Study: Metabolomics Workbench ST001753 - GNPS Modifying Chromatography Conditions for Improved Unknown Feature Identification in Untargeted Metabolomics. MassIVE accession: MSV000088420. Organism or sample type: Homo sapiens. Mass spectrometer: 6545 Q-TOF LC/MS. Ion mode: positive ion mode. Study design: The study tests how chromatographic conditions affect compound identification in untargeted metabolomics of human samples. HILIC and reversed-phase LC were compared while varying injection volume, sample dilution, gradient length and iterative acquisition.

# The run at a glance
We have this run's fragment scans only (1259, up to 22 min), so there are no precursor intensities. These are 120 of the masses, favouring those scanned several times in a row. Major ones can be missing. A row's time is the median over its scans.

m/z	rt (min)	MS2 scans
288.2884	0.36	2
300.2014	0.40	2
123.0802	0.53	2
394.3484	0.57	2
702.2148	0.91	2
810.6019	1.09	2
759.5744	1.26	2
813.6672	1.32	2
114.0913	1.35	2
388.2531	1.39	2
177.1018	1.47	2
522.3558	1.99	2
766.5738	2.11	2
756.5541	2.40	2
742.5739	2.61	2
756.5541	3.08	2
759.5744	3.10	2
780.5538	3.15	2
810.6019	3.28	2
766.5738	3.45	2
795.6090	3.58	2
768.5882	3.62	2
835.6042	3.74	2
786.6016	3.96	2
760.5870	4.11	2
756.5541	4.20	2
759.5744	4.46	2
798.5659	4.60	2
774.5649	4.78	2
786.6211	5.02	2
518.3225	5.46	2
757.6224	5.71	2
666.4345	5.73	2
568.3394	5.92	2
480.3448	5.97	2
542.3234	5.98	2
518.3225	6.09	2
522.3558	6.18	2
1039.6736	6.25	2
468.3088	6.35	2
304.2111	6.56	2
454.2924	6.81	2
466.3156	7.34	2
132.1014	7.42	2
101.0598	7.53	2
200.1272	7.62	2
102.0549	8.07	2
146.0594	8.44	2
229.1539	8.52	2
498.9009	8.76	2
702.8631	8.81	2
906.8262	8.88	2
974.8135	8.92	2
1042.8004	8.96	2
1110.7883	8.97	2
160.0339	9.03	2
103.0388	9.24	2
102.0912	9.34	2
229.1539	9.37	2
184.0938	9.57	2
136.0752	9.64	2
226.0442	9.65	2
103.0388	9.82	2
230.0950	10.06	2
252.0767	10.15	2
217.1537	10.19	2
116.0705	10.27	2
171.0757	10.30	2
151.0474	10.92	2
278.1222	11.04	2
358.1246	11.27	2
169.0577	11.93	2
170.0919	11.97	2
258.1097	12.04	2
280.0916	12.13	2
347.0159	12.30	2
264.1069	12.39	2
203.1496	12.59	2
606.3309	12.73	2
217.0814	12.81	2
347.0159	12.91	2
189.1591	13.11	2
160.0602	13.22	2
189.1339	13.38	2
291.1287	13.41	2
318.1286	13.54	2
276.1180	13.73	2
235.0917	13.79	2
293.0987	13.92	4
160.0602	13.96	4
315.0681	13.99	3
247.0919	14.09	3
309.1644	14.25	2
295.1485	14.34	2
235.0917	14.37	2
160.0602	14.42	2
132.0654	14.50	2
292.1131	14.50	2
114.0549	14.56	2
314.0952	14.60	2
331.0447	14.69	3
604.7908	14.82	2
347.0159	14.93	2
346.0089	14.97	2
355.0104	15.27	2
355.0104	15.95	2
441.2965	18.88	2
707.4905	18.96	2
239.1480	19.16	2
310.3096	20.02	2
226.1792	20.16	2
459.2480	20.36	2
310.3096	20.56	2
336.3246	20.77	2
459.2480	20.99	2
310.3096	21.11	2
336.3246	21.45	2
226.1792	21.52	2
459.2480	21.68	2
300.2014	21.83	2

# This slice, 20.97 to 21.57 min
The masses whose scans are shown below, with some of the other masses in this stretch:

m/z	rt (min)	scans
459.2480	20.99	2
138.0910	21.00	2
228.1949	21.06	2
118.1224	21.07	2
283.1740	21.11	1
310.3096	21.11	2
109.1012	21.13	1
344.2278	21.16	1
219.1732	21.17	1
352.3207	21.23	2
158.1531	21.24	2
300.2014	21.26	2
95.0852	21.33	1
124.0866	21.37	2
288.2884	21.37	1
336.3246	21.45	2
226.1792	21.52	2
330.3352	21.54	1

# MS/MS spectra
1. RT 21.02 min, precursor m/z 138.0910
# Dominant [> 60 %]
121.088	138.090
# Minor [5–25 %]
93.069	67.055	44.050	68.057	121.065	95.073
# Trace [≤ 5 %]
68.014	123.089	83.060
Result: The ion is C8H12NO+.
Possible structures (probability):
  1-hydroxy-2,3,4-trimethylpyridin-1-ium, Cc1cc[n+](O)c(C)c1C as [M]+ 0.10
  1-hydroxy-3,4,5-trimethylpyridin-1-ium, Cc1c[n+](O)cc(C)c1C as [M]+ 0.10
  1-hydroxy-2,3,6-trimethylpyridin-1-ium, Cc1ccc(C)[n+](O)c1C as [M]+ 0.10
  CC1=CCC(C=NO)=CC1 as [M+H]+ 0.06
  C=C1C=C[N+]2([O-])CCCC12 as [M+H]+ (in silico) 0.03
  something else 0.61
Peaks:
  138.090 C8H12NO+ (precursor)
  121.088 C8H11N+•
  121.065 C8H9O+ (NH3 lost)
  93.069 C7H9+ (CH3NO lost)
  44.050 C2H6N+ (C6H6O lost)

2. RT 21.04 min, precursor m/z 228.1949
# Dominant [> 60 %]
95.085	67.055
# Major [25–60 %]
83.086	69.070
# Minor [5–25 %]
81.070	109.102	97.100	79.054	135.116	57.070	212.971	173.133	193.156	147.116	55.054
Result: The ion is C13H26NO2+.
Peaks:
  147.116 C11H15+
  135.116 C10H15+
  109.102 C8H13+ (C5H13NO2 lost)
  97.100 C7H13+ (C6H13NO2 lost)
  95.085 C7H11+ (C6H15NO2 lost)
  83.086 C6H11+ (C7H15NO2 lost)
  81.070 C6H9+ (C7H17NO2 lost)
  79.054 C6H7+
  69.070 C5H9+ (C8H17NO2 lost)
  67.055 C5H7+ (C8H19NO2 lost)
  57.070 C4H9+ (C9H17NO2 lost)
  55.054 C4H7+ (C9H19NO2 lost)

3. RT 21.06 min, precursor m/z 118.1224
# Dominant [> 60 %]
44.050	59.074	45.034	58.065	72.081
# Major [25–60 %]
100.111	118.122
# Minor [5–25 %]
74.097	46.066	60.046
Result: [M+H]+ of N,N-Diethylethanolamine (C6H15NO); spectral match. CCN(CC)CCO.
Peaks:
  118.122 C6H16NO+ (precursor)
  100.111 C6H14N+ (H2O lost)
  74.097 C4H12N+ (C2H4O lost)
  72.081 C4H10N+ (C2H6O lost)
  58.065 C3H8N+ (C3H8O lost)
  46.066 C2H8N+ (C4H8O lost)
  45.034 C2H5O+ (C4H11N lost)
  44.050 C2H6N+ (C4H10O lost)

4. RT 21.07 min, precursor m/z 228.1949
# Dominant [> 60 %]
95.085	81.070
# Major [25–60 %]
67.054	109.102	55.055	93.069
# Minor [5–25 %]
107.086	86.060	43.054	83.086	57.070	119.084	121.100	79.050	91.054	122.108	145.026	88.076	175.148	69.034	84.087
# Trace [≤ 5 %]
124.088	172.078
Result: The ion is C13H26NO2+.
Peaks:
  175.148 C13H19+ (2 H2O + NH3 lost)
  109.102 C8H13+ (C5H13NO2 lost)
  107.086 C8H11+
  95.085 C7H11+ (C6H15NO2 lost)
  91.054 C7H7+
  88.076 C4H10NO+ (C9H16O lost)
  86.060 C4H8NO+ (C9H18O lost)
  83.086 C6H11+ (C7H15NO2 lost)
  81.070 C6H9+ (C7H17NO2 lost)
  69.034 C4H5O+ (C9H21NO lost)
  67.054 C5H7+ (C8H19NO2 lost)
  57.070 C4H9+ (C9H17NO2 lost)
  55.055 C4H7+ (C9H19NO2 lost)
  43.054 C3H7+ (C10H19NO2 lost)

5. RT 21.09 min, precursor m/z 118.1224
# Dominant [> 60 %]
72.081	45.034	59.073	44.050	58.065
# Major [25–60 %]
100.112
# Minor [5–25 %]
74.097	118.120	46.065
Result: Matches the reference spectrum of N,N-Diethylethanolamine. Formula C6H15NO, ion [M+H]+, structure CCN(CC)CCO.
Peaks:
  100.112 C6H14N+ (H2O lost)
  74.097 C4H12N+ (C2H4O lost)
  72.081 C4H10N+ (C2H6O lost)
  58.065 C3H8N+ (C3H8O lost)
  46.065 C2H8N+ (C4H8O lost)
  45.034 C2H5O+ (C4H11N lost)
  44.050 C2H6N+ (C4H10O lost)

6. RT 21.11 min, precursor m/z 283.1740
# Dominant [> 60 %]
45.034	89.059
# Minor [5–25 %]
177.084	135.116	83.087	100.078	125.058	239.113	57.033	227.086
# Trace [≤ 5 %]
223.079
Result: Hexaethylene glycol, OCCOCCOCCOCCOCCOCCO or a close isomer (C12H26O7, [M+H]+). Class: Organooxygen compounds.
Possible structures for C12H26O7 [M+H]+ (probability):
  Hexaethylene glycol, OCCOCCOCCOCCOCCOCCO 0.46
  something else 0.54
Peaks:
  239.113 C9H19O7+ (C3H8 lost)
  135.116 C10H15+
  89.059 C4H9O2+ (C8H18O5 lost)
  83.087 C6H11+
  57.033 C3H5O+
  45.034 C2H5O+

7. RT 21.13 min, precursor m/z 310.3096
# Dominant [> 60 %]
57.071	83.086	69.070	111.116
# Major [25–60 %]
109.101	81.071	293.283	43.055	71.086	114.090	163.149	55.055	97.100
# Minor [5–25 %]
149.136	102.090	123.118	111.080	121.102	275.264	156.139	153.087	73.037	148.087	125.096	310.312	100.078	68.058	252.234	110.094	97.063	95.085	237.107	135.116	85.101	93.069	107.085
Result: The ion is C20H40NO+.
Peaks:
  310.312 C20H40NO+ (precursor)
  293.283 C20H37O+ (NH3 lost)
  163.149 C12H19+
  156.139 C9H18NO+ (C11H22 lost)
  135.116 C10H15+
  125.096 C8H13O+ (C12H27N lost)
  123.118 C9H15+ (C11H25NO lost)
  121.102 C9H13+
  114.090 C6H12NO+ (C14H28 lost)
  111.116 C8H15+ (C12H25NO lost)
  111.080 C7H11O+ (C13H29N lost)
  109.101 C8H13+
  107.085 C8H11+
  102.090 C5H12NO+
  95.085 C7H11+
  93.069 C7H9+
  85.101 C6H13+
  83.086 C6H11+
  71.086 C5H11+
  69.070 C5H9+
  57.071 C4H9+
  55.055 C4H7+
  43.055 C3H7+

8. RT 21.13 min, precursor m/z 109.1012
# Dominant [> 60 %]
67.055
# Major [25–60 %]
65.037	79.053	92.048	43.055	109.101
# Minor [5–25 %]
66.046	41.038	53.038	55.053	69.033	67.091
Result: The ion is C8H13+.
Peaks:
  109.101 C8H13+ (precursor)
  79.053 C6H7+ (C2H6 lost)
  67.055 C5H7+ (C3H6 lost)
  65.037 C5H5+ (C3H8 lost)
  55.053 C4H7+ (C4H6 lost)
  53.038 C4H5+ (C4H8 lost)
  43.055 C3H7+ (C5H6 lost)
  41.038 C3H5+ (C5H8 lost)

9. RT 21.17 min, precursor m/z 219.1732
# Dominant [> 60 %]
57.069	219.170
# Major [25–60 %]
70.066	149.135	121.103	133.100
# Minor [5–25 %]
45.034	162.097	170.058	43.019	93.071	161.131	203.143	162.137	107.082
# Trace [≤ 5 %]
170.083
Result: Small ions: 57.069 C4H9+, 45.034 C2H5O+, 43.019 C2H3O+.

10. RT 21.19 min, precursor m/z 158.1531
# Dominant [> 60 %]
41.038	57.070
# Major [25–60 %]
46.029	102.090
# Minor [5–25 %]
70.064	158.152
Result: Likely formula C9H19NO ([M+H]+, ion C9H20NO+).
Peaks:
  158.152 C9H20NO+ (precursor)
  102.090 C5H12NO+ (C4H8 lost)
  70.064 C4H8N+ (C5H12O lost)
  57.070 C4H9+ (C5H11NO lost)
  46.029 CH4NO+ (C8H16 lost)
  41.038 C3H5+ (C6H15NO lost)

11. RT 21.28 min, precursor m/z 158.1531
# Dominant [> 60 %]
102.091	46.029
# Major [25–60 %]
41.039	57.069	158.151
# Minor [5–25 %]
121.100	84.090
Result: Likely formula C9H19NO ([M+H]+, ion C9H20NO+).
Peaks:
  102.091 C5H12NO+ (C4H8 lost)
  57.069 C4H9+ (C5H11NO lost)
  46.029 CH4NO+ (C8H16 lost)
  41.039 C3H5+ (C6H15NO lost)

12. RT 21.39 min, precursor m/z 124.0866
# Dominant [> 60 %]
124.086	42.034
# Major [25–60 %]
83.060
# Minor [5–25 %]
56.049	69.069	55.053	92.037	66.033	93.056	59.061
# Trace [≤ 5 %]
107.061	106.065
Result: The ion is C6H10N3+.
Peaks:
  124.086 C6H10N3+ (precursor)
  107.061 C6H7N2+ (NH3 lost)
  92.037 C5H4N2+•
  83.060 C4H7N2+ (C2H3N lost)
  69.069 C5H9+ (CHN3 lost)
  66.033 C4H4N+ (C2H6N2 lost)
  59.061 C2H7N2+ (C4H3N lost)
  56.049 C3H6N+ (C3H4N2 lost)
  55.053 C4H7+ (C2H3N3 lost)
  42.034 C2H4N+ (C4H6N2 lost)

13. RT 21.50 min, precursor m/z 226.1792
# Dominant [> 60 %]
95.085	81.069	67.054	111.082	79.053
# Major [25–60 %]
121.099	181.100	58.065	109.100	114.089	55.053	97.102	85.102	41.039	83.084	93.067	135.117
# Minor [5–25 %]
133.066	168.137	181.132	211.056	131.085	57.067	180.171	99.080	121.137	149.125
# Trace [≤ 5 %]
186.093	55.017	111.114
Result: Likely formula C13H23NO2 ([M+H]+, ion C13H24NO2+).
Possible structures for C13H23NO2 [M+H]+ (probability):
  N-(2-methylprop-2-enoyl)nonanamide, C=C(C)C(=O)NC(=O)CCCCCCCC 0.10
  something else 0.90
Peaks:
  168.137 C10H18NO+ (C3H6O lost)
  135.117 C10H15+ (C3H9NO2 lost)
  131.085 C10H11+
  109.100 C8H13+ (C5H11NO2 lost)
  99.080 C6H11O+ (C7H13NO lost)
  97.102 C7H13+ (C6H11NO2 lost)
  95.085 C7H11+ (C6H13NO2 lost)
  85.102 C6H13+ (C7H11NO2 lost)
  81.069 C6H9+ (C7H15NO2 lost)
  67.054 C5H7+ (C8H17NO2 lost)
  58.065 C3H8N+ (C10H16O2 lost)
  55.017 C3H3O+ (C10H21NO lost)
  41.039 C3H5+ (C10H19NO2 lost)

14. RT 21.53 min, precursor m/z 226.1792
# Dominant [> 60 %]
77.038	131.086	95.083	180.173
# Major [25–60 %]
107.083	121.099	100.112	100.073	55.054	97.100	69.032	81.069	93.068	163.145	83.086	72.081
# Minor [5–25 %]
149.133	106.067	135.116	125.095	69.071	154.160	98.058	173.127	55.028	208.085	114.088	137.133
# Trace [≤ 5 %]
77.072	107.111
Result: The ion is C13H24NO2+.
Peaks:
  154.160 C10H20N+ (C3H4O2 lost)
  149.133 C11H17+ (C2H7NO2 lost)
  137.133 C10H17+ (C3H7NO2 lost)
  135.116 C10H15+ (C3H9NO2 lost)
  131.086 C10H11+
  125.095 C8H13O+ (C5H11NO lost)
  100.112 C6H14N+ (C7H10O2 lost)
  97.100 C7H13+ (C6H11NO2 lost)
  83.086 C6H11+ (C7H13NO2 lost)
  81.069 C6H9+ (C7H15NO2 lost)
  77.038 C6H5+
  72.081 C4H10N+ (C9H14O2 lost)
  55.054 C4H7+ (C9H17NO2 lost)

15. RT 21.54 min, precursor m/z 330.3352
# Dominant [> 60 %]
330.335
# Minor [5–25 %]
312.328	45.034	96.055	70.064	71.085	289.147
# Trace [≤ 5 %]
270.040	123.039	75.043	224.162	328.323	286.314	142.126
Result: Tentative composition C20H44NO2+.
Peaks:
  330.335 C20H44NO2+ (precursor)
  312.328 C20H42NO+ (H2O lost)
  71.085 C5H11+
  45.034 C2H5O+

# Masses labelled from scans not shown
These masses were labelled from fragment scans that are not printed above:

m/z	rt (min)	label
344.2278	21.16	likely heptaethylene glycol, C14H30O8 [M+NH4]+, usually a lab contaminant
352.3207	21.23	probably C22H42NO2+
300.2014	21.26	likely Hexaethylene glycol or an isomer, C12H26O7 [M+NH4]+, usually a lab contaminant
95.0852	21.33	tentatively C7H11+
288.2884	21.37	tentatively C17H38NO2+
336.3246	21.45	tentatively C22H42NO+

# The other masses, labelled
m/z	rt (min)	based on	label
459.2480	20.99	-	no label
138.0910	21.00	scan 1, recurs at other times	C8H12NO+ (perhaps background, or a peak's tail)
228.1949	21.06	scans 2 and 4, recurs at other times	C13H26NO2+ (perhaps background, or a peak's tail)
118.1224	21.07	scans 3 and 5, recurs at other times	putatively N,N-Diethylethanolamine, C6H15NO [M+H]+, usually a lab contaminant (perhaps background, or a peak's tail)
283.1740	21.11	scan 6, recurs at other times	Hexaethylene glycol or an isomer, C12H26O7 [M+H]+, usually a lab contaminant (perhaps background, or a peak's tail)
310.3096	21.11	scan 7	C20H40NO+
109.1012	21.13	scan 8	C8H13+
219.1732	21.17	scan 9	no label
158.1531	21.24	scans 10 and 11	probably C9H19NO [M+H]+
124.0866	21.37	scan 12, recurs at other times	C6H10N3+ (perhaps background, or a peak's tail)
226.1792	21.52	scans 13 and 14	probably C13H23NO2 [M+H]+
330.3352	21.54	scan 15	tentatively C20H44NO2+